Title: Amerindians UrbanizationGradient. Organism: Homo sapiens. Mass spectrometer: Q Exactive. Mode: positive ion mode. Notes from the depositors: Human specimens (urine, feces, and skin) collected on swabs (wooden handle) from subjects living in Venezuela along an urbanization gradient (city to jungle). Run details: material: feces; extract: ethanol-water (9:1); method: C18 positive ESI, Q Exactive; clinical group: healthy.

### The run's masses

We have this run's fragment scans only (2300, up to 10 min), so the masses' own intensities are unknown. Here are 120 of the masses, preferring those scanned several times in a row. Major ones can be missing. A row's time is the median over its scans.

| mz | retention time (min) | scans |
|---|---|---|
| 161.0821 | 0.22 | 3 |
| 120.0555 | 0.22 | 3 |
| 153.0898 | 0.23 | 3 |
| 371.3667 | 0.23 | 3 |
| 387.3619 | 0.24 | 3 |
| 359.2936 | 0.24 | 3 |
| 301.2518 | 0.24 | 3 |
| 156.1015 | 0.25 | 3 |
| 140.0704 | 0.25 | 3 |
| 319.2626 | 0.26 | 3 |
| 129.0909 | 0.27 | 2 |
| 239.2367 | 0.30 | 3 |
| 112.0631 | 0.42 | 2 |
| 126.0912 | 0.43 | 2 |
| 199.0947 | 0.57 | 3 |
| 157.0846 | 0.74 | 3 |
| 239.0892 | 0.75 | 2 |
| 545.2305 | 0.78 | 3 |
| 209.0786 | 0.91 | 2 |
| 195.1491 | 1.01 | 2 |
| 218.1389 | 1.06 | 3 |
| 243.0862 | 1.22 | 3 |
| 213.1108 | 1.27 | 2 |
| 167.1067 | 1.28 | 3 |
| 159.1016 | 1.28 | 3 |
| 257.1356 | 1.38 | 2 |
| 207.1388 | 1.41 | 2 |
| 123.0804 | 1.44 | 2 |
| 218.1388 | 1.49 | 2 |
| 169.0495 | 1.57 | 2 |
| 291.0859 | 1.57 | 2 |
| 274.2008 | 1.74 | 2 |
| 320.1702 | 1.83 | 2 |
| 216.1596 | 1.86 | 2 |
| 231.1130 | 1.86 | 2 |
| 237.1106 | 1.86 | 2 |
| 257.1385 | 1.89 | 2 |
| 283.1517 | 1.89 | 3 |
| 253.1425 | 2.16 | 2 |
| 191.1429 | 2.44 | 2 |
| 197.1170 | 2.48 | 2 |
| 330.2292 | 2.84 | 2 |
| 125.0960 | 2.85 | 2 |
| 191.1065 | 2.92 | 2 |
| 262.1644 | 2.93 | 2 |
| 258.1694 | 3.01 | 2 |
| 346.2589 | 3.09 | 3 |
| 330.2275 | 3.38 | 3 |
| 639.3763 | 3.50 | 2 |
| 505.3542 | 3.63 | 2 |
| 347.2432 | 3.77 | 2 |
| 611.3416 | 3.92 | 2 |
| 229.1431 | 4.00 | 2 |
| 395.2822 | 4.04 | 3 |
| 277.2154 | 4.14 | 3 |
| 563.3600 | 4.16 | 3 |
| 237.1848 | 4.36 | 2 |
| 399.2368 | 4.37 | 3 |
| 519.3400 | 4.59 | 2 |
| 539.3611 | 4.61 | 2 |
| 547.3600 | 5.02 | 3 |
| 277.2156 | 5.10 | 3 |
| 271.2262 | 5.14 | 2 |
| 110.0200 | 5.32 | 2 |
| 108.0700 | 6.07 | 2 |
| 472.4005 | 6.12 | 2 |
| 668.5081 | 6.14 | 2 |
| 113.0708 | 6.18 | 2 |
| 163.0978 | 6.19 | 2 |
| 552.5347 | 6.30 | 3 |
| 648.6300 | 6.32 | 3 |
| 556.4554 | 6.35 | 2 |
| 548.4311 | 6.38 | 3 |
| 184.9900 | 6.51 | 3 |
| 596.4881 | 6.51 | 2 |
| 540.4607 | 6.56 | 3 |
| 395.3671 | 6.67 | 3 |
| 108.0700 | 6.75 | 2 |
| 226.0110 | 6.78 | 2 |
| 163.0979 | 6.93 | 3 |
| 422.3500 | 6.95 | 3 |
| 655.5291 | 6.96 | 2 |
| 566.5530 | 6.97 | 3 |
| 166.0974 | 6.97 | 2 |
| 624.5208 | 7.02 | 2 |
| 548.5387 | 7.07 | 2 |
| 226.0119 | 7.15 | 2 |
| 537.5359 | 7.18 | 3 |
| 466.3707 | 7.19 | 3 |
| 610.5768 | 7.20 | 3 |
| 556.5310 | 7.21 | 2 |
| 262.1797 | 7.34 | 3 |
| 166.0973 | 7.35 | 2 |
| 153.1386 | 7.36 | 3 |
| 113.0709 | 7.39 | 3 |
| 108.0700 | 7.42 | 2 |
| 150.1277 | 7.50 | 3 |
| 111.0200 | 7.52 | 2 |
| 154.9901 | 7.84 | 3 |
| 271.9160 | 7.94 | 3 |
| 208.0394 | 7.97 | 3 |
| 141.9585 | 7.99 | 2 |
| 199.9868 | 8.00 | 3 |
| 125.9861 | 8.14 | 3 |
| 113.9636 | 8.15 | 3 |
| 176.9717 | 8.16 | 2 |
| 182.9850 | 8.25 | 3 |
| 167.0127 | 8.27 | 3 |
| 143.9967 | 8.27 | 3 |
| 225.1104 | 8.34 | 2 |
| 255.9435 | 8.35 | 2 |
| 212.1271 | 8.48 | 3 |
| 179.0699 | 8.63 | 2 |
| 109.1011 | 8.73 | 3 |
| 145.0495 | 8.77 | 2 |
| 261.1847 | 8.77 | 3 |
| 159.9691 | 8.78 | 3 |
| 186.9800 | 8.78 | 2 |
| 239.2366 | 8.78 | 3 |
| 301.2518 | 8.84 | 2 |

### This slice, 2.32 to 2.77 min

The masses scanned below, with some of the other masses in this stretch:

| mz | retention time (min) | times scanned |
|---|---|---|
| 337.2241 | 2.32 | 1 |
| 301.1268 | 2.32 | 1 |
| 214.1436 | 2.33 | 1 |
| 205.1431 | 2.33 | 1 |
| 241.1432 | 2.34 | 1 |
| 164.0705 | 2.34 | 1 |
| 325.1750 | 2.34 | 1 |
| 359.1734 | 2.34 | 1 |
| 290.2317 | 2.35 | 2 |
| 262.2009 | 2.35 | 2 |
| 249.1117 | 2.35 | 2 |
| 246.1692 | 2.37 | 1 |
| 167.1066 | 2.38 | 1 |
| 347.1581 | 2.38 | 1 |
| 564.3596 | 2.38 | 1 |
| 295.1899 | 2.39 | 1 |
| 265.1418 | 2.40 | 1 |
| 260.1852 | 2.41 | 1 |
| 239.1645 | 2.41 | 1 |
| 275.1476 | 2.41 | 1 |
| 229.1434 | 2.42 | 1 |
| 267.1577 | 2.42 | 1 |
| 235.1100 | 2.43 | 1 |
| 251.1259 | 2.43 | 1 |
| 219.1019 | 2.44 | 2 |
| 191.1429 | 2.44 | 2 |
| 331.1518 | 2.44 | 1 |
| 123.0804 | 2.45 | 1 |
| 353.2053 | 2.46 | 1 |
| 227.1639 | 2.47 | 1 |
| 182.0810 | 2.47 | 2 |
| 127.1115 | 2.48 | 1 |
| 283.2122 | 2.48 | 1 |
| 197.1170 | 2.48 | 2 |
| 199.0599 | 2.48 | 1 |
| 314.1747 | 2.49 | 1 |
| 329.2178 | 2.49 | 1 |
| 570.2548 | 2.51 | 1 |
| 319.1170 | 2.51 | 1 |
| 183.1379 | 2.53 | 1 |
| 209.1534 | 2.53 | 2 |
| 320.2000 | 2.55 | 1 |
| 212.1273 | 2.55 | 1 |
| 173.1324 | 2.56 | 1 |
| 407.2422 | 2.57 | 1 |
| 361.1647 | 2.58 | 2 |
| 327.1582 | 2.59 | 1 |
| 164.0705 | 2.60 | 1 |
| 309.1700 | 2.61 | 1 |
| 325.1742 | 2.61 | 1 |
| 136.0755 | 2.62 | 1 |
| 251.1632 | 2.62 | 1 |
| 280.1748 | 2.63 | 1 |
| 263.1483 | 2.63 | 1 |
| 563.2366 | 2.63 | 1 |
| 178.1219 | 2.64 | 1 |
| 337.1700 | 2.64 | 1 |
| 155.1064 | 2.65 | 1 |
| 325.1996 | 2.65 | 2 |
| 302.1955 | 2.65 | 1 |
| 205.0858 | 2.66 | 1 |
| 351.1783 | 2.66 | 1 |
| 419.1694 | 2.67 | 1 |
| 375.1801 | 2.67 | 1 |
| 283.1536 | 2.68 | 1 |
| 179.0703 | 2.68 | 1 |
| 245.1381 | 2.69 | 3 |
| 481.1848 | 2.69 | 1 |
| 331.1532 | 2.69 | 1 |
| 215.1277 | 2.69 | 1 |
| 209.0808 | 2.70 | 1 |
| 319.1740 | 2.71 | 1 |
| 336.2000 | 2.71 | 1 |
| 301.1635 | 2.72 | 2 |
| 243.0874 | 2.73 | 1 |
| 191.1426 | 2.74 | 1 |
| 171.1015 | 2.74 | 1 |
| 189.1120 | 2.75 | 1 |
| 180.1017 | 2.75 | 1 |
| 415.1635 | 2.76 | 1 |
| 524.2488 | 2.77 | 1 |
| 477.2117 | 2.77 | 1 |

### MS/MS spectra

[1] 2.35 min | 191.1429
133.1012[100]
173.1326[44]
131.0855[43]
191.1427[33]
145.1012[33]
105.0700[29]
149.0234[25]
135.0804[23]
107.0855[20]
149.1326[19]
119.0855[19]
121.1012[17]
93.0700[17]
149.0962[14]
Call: Ion formula C13H19O+; adduct and structure open.
Peaks:
  93.0700 C7H9+
  105.0700 C8H9+
  107.0855 C8H11+
  119.0855 C9H11+
  131.0855 C10H11+
  135.0804 C9H11O+
  145.1012 C11H13+
  149.0962 C10H13O+
  149.1326 C11H17+
  173.1326 C13H17+
  191.1427 precursor

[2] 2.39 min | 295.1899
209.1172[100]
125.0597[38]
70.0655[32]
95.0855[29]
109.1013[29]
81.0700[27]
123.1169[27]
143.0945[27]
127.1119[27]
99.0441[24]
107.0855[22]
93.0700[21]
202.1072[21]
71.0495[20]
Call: Small ions: 123.1169 C9H15+, 109.1013 C8H13+, 107.0855 C8H11+, 95.0855 C7H11+, 93.0700 C7H9+, 81.0700 C6H9+, 71.0495 C4H7O+, 70.0655 C4H8N+. Possible markers: 70.0655 (proline immonium).

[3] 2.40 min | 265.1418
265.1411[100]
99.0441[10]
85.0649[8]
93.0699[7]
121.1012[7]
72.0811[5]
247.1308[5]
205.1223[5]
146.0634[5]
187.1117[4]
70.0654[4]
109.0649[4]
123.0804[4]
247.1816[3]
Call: Losses from the precursor: H2O to 247.1308. Small ions: 93.0699 C7H9+, 72.0811 C4H10N+, 70.0654 C4H8N+. Possible markers: 70.0654 (proline immonium).

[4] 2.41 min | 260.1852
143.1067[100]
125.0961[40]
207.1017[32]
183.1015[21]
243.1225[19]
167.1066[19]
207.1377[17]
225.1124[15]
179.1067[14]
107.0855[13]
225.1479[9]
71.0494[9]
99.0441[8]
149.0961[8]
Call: Likely formula C13H22O4 ([M+NH4]+, ion C13H26NO4+).
Peaks:
  71.0494 C4H7O+
  99.0441 C5H7O2+
  107.0855 C8H11+
  143.1067 C8H15O2+
  149.0961 C10H13O+
  167.1066 C10H15O2+
  179.1067 C11H15O2+
  183.1015 C10H15O3+
  207.1377 C13H19O2+
  225.1479 C13H21O3+

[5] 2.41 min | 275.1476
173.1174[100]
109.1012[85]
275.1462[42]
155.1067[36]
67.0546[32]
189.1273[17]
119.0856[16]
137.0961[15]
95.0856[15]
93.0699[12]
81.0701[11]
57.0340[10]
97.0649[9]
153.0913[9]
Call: Tentative composition C13H23O6+.
Peaks:
  57.0340 C3H5O+
  67.0546 C5H7+
  81.0701 C6H9+
  93.0699 C7H9+
  95.0856 C7H11+
  97.0649 C6H9O+
  109.1012 C8H13+
  119.0856 C9H11+
  137.0961 C9H13O+
  153.0913 C9H13O2+
  155.1067 C9H15O2+
  173.1174 C9H17O3+
  275.1462 precursor

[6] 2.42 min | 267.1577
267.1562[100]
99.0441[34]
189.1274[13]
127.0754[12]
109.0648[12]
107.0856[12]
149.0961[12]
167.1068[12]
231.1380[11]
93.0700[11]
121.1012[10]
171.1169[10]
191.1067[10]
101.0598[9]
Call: Small ions: 107.0856 C8H11+, 93.0700 C7H9+.

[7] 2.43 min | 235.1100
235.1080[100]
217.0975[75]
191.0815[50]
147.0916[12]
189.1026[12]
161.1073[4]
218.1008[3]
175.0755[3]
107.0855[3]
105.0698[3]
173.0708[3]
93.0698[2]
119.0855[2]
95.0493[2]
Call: Likely formula C12H14N2O3 ([M+H]+, ion C12H15N2O3+).
Peaks:
  147.0916 C9H11N2+
  161.1073 C10H13N2+
  175.0755 C11H11O2+
  189.1026 C11H13N2O+
  191.0815 C10H11N2O2+
  217.0975 C12H13N2O2+
  235.1080 precursor

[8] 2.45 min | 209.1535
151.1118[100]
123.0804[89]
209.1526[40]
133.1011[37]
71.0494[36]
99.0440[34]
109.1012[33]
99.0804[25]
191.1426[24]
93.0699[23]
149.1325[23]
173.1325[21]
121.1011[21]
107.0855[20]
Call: Ion formula C13H21O2+; adduct and structure open.
Peaks:
  71.0494 C4H7O+
  93.0699 C7H9+
  99.0440 C5H7O2+
  99.0804 C6H11O+
  107.0855 C8H11+
  109.1012 C8H13+
  149.1325 C11H17+
  151.1118 C10H15O+
  173.1325 C13H17+
  191.1426 C13H19O+
  209.1526 precursor

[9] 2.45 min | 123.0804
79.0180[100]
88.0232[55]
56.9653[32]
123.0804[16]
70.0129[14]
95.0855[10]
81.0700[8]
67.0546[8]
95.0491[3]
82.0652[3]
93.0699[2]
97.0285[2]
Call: Likely formula C8H10O ([M+H]+, ion C8H11O+).

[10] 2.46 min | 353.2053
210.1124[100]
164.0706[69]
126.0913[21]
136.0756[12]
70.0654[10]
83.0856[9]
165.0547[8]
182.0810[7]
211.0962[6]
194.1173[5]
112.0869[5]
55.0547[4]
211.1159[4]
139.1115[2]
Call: Tentative formulas, best first: C18H29N2O5+ 0.13. Small ions: 83.0856 C6H11+, 70.0654 C4H8N+.

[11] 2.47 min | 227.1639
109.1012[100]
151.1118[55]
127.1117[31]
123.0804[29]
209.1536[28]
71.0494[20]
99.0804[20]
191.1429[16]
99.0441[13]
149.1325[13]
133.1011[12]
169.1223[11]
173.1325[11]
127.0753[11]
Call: Ion formula C13H23O3+; adduct and structure open.
Peaks:
  71.0494 C4H7O+
  99.0441 C5H7O2+
  99.0804 C6H11O+
  109.1012 C8H13+
  127.0753 C7H11O2+
  127.1117 C8H15O+
  149.1325 C11H17+
  151.1118 C10H15O+
  169.1223 C10H17O2+
  173.1325 C13H17+
  191.1429 C13H19O+
  209.1536 C13H21O2+

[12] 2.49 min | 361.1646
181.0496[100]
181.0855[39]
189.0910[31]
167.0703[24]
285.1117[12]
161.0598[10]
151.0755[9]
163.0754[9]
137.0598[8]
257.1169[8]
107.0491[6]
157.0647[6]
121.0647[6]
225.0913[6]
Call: Likely formula C20H24O6 ([M+H]+, ion C20H25O6+).
Peaks:
  107.0491 C7H7O+
  121.0647 C8H9O+
  137.0598 C8H9O2+
  151.0755 C9H11O2+
  157.0647 C11H9O+
  161.0598 C10H9O2+
  163.0754 C10H11O2+
  167.0703 C9H11O3+
  181.0496 C9H9O4+
  181.0855 C10H13O3+
  189.0910 C12H13O2+
  225.0913 C15H13O2+
  257.1169 C16H17O3+
  285.1117 C17H17O4+

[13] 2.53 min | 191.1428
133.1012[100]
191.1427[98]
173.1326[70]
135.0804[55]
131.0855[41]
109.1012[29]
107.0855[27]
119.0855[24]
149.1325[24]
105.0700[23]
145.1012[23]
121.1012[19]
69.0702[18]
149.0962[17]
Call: Ion formula C13H19O+; adduct and structure open.
Peaks:
  69.0702 C5H9+
  105.0700 C8H9+
  107.0855 C8H11+
  109.1012 C8H13+
  119.0855 C9H11+
  131.0855 C10H11+
  135.0804 C9H11O+
  145.1012 C11H13+
  149.0962 C10H13O+
  149.1325 C11H17+
  173.1326 C13H17+
  191.1427 precursor

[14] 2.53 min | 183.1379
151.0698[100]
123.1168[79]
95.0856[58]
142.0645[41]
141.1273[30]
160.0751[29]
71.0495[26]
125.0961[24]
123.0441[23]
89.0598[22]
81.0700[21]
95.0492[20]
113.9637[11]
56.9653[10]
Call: Likely formula C11H18O2 ([M+H]+, ion C11H19O2+).
Peaks:
  71.0495 C4H7O+
  81.0700 C6H9+
  95.0492 C6H7O+
  95.0856 C7H11+
  123.1168 C9H15+
  141.1273 C9H17O+

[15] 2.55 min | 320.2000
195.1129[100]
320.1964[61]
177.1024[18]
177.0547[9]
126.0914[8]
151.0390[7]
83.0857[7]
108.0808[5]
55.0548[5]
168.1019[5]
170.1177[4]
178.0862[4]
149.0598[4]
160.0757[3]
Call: Small ions: 108.0808 C7H10N+, 83.0857 C6H11+.

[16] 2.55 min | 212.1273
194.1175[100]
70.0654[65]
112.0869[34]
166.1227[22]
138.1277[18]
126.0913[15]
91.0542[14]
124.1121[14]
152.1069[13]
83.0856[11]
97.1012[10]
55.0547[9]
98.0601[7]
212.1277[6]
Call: Likely formula C11H17NO3 ([M+H]+, ion C11H18NO3+).
Peaks:
  55.0547 C4H7+
  70.0654 C4H8N+
  83.0856 C6H11+
  91.0542 C7H7+
  97.1012 C7H13+
  98.0601 C5H8NO+
  124.1121 C8H14N+
  126.0913 C7H12NO+
  138.1277 C9H16N+
  152.1069 C9H14NO+
  166.1227 C10H16NO+
  194.1175 C11H16NO2+
  212.1277 precursor

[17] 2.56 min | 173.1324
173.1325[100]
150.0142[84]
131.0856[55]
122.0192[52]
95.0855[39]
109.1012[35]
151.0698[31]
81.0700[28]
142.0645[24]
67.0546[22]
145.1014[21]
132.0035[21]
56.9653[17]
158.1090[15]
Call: Tentative composition C13H17+.

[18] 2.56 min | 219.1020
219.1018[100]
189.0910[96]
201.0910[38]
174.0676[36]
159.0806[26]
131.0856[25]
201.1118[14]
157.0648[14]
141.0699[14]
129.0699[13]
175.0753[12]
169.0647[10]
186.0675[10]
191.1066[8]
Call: Ion formula C13H15O3+; adduct and structure open.
Peaks:
  129.0699 C10H9+
  131.0856 C10H11+
  141.0699 C11H9+
  157.0648 C11H9O+
  159.0806 C11H11O+
  169.0647 C12H9O+
  174.0676 C11H10O2+•
  175.0753 C11H11O2+
  186.0675 C12H10O2+•
  189.0910 C12H13O2+
  191.1066 C12H15O2+
  201.0910 C13H13O2+
  219.1018 precursor

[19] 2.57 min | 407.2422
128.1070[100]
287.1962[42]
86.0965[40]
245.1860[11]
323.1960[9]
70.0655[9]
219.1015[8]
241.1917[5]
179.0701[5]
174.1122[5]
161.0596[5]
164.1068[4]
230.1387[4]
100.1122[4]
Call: Small ions: 86.0965 C5H12N+, 70.0655 C4H8N+. Possible markers: 86.0965 (leucine or isoleucine immonium).

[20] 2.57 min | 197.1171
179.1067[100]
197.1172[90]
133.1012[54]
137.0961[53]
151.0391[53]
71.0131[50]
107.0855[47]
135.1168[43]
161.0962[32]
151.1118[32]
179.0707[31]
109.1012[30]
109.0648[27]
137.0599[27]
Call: Ion formula C11H17O3+; adduct and structure open.
Peaks:
  71.0131 C3H3O2+
  107.0855 C8H11+
  109.0648 C7H9O+
  109.1012 C8H13+
  135.1168 C10H15+
  137.0599 C8H9O2+
  137.0961 C9H13O+
  151.1118 C10H15O+
  161.0962 C11H13O+
  179.1067 C11H15O2+
  197.1172 precursor

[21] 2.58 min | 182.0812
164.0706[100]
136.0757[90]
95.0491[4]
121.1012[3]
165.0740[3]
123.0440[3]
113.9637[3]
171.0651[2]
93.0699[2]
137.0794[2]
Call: Ion formula C9H12NO3+; adduct and structure open.
Peaks:
  136.0757 C8H10NO+
  164.0706 C9H10NO2+

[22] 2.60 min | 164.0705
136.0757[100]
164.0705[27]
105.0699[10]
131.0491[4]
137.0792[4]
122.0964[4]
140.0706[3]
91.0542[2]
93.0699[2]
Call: Ion formula C9H10NO2+; adduct and structure open.
Peaks:
  105.0699 C8H9+
  136.0757 C8H10NO+
  164.0705 precursor
Ranked candidates for C9H11NO3 [M+H-H2O]+:
  Tyrosine, NC(Cc1ccc(O)cc1)C(=O)O (0.30)
  other (0.70)

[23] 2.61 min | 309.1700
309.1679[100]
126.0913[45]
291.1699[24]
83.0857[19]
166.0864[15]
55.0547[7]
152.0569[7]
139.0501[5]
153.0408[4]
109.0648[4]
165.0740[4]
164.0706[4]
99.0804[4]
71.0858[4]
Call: Small ions: 83.0857 C6H11+, 71.0858 C5H11+, 55.0547 C4H7+.

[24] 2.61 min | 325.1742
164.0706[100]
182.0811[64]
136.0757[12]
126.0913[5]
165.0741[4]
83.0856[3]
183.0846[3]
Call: Tentative formulas, best first: C16H25N2O5+ 0.18.

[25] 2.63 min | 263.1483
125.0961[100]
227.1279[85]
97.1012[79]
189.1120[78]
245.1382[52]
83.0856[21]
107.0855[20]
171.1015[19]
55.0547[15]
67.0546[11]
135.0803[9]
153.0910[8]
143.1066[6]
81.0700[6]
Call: Likely the lipid MG 9:1;O2 (C12H22O6, [M+H]+).
Peaks:
  55.0547 C4H7+
  67.0546 C5H7+
  81.0700 C6H9+
  83.0856 C6H11+
  97.1012 C7H13+
  107.0855 C8H11+
  135.0803 C9H11O+
  143.1066 C8H15O2+
  153.0910 C9H13O2+
  171.1015 C9H15O3+
  189.1120 C9H17O4+
  227.1279 C12H19O4+
  245.1382 C12H21O5+

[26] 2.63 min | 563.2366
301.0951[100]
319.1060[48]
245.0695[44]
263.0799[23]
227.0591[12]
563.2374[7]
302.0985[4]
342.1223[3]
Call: Tentative formulas, best first: C29H36N2NaO8+ 0.12.

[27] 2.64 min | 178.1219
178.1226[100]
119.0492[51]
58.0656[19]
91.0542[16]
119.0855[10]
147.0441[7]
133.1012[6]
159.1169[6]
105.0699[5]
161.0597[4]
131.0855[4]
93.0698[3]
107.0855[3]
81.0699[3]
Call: Ion formula C11H16NO+; adduct and structure open.
Peaks:
  58.0656 C3H8N+
  81.0699 C6H9+
  91.0542 C7H7+
  93.0698 C7H9+
  105.0699 C8H9+
  107.0855 C8H11+
  119.0492 C8H7O+
  119.0855 C9H11+
  131.0855 C10H11+
  178.1226 precursor
Ranked candidates for C11H16NO [M]+:
  (2-formylphenyl)methyl-trimethylazanium, C[N+](C)(C)Cc1ccccc1C=O (0.16)
  trimethyl(phenacyl)azanium, C[N+](C)(C)CC(=O)c1ccccc1 (0.09)
  (3-formylphenyl)methyl-trimethylazanium, C[N+](C)(C)Cc1cccc(C=O)c1 (0.06)
  other (0.69)

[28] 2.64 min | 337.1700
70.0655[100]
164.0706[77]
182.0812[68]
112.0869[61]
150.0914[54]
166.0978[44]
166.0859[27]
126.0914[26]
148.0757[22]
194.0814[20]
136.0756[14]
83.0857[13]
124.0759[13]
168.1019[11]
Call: Tentative formulas, best first: C12H25N4O7+ 0.15. Small ions: 83.0857 C6H11+, 70.0655 C4H8N+. Possible markers: 70.0655 (proline immonium).

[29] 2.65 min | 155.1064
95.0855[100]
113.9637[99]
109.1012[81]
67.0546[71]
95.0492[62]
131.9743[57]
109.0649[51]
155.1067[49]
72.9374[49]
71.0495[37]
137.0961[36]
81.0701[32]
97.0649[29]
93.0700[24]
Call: Likely formula C9H14O2 ([M+H]+, ion C9H15O2+).
Peaks:
  67.0546 C5H7+
  71.0495 C4H7O+
  81.0701 C6H9+
  93.0700 C7H9+
  95.0492 C6H7O+
  95.0855 C7H11+
  97.0649 C6H9O+
  109.0649 C7H9O+
  109.1012 C8H13+
  137.0961 C9H13O+
  155.1067 precursor
Ranked candidates for C9H14O2 [M+H]+:
  5-pent-1-enyloxolan-2-one, CCCC=CC1CCC(=O)O1 (0.21)
  other (0.79)

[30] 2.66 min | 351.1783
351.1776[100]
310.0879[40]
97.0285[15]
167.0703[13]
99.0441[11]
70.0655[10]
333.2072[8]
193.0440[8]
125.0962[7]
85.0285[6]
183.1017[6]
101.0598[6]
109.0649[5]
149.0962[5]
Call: Small ions: 85.0285 C4H5O2+, 70.0655 C4H8N+. Possible markers: 70.0655 (proline immonium).

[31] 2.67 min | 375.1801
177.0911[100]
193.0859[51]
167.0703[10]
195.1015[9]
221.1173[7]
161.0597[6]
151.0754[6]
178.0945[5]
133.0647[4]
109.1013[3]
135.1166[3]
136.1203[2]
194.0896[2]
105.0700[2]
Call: Likely formula C21H26O6 ([M+H]+, ion C21H27O6+).
Peaks:
  151.0754 C9H11O2+
  161.0597 C10H9O2+
  167.0703 C9H11O3+
  177.0911 C11H13O2+
  193.0859 C11H13O3+
  195.1015 C11H15O3+
  221.1173 C13H17O3+
Ranked candidates for C21H26O6 [M+H]+:
  Hexahydrocurcumin, COc1cc(CCC(=O)CC(O)CCc2ccc(O)c(OC)c2)ccc1O (0.05)
  CC=Cc1cc(OC)c(O)c(C(CO)Cc2cc(OC)c(O)c(OC)c2)c1 (0.04)
  COc1cc(C2Oc3c(OC)cc(CCCO)cc3C2C)cc(OC)c1O (in silico) (0.04)
  other (0.87)

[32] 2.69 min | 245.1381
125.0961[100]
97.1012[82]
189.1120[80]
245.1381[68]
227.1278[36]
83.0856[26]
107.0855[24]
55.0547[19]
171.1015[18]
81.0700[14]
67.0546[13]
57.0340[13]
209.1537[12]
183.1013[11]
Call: Ion formula C12H21O5+; adduct and structure open.
Peaks:
  55.0547 C4H7+
  57.0340 C3H5O+
  67.0546 C5H7+
  81.0700 C6H9+
  83.0856 C6H11+
  97.1012 C7H13+
  107.0855 C8H11+
  171.1015 C9H15O3+
  183.1013 C10H15O3+
  189.1120 C9H17O4+
  227.1278 C12H19O4+
  245.1381 precursor

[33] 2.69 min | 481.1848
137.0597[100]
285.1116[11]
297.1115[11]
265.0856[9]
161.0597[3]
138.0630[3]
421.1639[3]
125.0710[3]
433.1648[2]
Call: Tentative composition C27H29O8+.
Peaks:
  137.0597 C8H9O2+
  265.0856 C17H13O3+
  285.1116 C17H17O4+
  297.1115 C18H17O4+

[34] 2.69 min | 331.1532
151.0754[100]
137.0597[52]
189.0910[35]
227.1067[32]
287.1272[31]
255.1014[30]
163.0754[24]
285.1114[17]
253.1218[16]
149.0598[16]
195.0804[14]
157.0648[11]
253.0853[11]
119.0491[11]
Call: Ion formula C19H23O5+; adduct and structure open.
Peaks:
  119.0491 C8H7O+
  137.0597 C8H9O2+
  149.0598 C9H9O2+
  151.0754 C9H11O2+
  157.0648 C11H9O+
  163.0754 C10H11O2+
  189.0910 C12H13O2+
  195.0804 C14H11O+
  227.1067 C15H15O2+
  253.0853 C16H13O3+
  253.1218 C17H17O2+
  255.1014 C16H15O3+
  285.1114 C17H17O4+
  287.1272 C17H19O4+

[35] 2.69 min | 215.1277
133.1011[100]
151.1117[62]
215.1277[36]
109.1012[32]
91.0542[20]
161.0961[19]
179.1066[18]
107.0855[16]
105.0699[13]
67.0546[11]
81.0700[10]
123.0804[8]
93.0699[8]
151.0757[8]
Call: A weak lead: FA 11:2;O2, C11H18O4, [M+H]+.
Peaks:
  67.0546 C5H7+
  81.0700 C6H9+
  91.0542 C7H7+
  93.0699 C7H9+
  105.0699 C8H9+
  107.0855 C8H11+
  109.1012 C8H13+
  151.0757 C9H11O2+
  151.1117 C10H15O+
  161.0961 C11H13O+
  179.1066 C11H15O2+
  215.1277 precursor

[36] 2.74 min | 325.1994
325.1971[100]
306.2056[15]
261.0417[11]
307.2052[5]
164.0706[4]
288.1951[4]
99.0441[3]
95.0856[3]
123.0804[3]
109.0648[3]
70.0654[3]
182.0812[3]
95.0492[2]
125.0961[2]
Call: Small ions: 95.0856 C7H11+, 70.0654 C4H8N+. Possible markers: 70.0654 (proline immonium).

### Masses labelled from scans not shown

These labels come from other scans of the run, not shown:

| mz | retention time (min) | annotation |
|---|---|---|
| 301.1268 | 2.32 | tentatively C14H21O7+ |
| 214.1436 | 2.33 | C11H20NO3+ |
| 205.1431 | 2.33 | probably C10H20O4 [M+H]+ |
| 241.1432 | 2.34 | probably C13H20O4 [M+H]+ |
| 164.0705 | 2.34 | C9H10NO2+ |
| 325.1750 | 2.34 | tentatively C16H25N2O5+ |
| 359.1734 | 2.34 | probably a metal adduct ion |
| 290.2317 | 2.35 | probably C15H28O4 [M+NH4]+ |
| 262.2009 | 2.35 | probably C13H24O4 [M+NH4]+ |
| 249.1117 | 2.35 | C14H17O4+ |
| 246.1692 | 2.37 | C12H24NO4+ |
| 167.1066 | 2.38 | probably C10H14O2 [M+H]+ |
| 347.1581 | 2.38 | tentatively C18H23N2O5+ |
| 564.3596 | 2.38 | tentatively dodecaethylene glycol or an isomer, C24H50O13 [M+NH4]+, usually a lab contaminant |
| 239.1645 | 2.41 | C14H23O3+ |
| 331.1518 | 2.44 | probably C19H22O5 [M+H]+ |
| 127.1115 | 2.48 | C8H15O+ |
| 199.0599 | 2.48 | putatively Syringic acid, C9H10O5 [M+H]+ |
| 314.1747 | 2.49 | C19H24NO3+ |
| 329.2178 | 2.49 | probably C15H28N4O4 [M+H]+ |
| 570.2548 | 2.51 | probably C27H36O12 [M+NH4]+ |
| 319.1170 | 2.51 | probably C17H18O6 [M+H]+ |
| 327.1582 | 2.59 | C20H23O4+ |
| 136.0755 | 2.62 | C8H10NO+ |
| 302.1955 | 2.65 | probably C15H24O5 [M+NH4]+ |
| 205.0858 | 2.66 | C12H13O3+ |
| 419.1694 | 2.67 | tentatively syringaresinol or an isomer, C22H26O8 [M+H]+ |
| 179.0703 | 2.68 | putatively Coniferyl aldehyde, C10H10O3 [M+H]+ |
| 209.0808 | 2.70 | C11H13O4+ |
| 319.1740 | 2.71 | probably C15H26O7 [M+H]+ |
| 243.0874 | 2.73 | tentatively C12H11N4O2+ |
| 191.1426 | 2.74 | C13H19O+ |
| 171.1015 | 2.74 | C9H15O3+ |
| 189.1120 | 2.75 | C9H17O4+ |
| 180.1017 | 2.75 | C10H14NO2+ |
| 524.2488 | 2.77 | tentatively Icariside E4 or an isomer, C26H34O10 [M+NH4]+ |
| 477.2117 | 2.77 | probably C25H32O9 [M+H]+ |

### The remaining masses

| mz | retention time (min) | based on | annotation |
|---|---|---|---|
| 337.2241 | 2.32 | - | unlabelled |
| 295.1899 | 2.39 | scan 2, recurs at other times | unlabelled (perhaps background, or a peak's tail) |
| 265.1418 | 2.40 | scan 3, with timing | probably [M+Na]+ of the molecule that gives 260.1852 (C13H22O4) |
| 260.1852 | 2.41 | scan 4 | probably C13H22O4 [M+NH4]+ |
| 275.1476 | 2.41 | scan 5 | tentatively C13H23O6+ |
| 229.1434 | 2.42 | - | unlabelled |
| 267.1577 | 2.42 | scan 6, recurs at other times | unlabelled (perhaps background, or a peak's tail) |
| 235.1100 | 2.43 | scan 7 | probably C12H14N2O3 [M+H]+ |
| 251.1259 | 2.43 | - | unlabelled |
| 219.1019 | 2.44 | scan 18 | C13H15O3+ |
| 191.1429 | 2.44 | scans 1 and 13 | C13H19O+ |
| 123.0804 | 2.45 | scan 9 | probably C8H10O [M+H]+ |
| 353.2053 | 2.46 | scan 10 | unlabelled |
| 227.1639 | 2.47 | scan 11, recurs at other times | C13H23O3+ (perhaps background, or a peak's tail) |
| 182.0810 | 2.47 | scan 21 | C9H12NO3+ |
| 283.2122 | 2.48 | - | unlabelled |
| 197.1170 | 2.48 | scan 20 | C11H17O3+ |
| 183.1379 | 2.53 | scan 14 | probably C11H18O2 [M+H]+ |
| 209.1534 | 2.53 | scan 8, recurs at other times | C13H21O2+ (perhaps background, or a peak's tail) |
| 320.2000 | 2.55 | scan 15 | unlabelled |
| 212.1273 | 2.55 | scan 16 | probably C11H17NO3 [M+H]+ |
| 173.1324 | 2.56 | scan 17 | tentatively C13H17+ |
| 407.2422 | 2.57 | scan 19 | unlabelled |
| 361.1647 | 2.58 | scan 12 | probably C20H24O6 [M+H]+ |
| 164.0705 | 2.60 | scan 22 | C9H10NO2+ |
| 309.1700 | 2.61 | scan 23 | unlabelled |
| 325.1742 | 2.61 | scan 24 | unlabelled |
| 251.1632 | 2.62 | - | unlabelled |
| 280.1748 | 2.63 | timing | probably [M+NH4]+ of the molecule that gives 263.1483 (likely MG 9:1;O2) |
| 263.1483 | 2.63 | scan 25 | likely MG 9:1;O2, C12H22O6 [M+H]+ |
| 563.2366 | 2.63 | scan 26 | unlabelled |
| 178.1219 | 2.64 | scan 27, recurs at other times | C11H16NO+ (perhaps background, or a peak's tail) |
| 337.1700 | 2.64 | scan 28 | unlabelled |
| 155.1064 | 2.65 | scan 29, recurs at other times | probably C9H14O2 [M+H]+ (perhaps background, or a peak's tail) |
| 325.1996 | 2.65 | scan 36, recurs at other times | unlabelled (perhaps background, or a peak's tail) |
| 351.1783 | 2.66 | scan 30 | unlabelled |
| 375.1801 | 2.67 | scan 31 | probably C21H26O6 [M+H]+ |
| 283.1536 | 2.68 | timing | probably [M+H-2H2O]+ of the molecule that gives 319.1740 (C15H26O7) |
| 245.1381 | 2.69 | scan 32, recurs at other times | C12H21O5+ (perhaps background, or a peak's tail) |
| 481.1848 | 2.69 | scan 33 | tentatively C27H29O8+ |
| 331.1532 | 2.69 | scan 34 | C19H23O5+ |
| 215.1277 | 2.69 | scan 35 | tentatively FA 11:2;O2, C11H18O4 [M+H]+ |
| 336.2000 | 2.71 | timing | probably [M+NH4]+ of the molecule that gives 319.1740 (C15H26O7) |
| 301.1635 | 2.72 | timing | probably [M+H-H2O]+ of the molecule that gives 319.1740 (C15H26O7) |
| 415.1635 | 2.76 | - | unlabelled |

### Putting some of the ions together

- At 2.41 min, 2 masses probably come from one molecule, C13H22O4: 260.1852 [M+NH4]+ and 265.1418 [M+Na]+.
- At 2.63 min, 2 masses probably come from one molecule, likely MG 9:1;O2 (C12H22O6): 263.1483 [M+H]+ and 280.1748 [M+NH4]+.
- At 2.71 min, 4 masses probably come from one molecule, C15H26O7: 319.1740 [M+H]+, 336.2000 [M+NH4]+, 301.1635 [M+H-H2O]+ and 283.1536 [M+H-2H2O]+.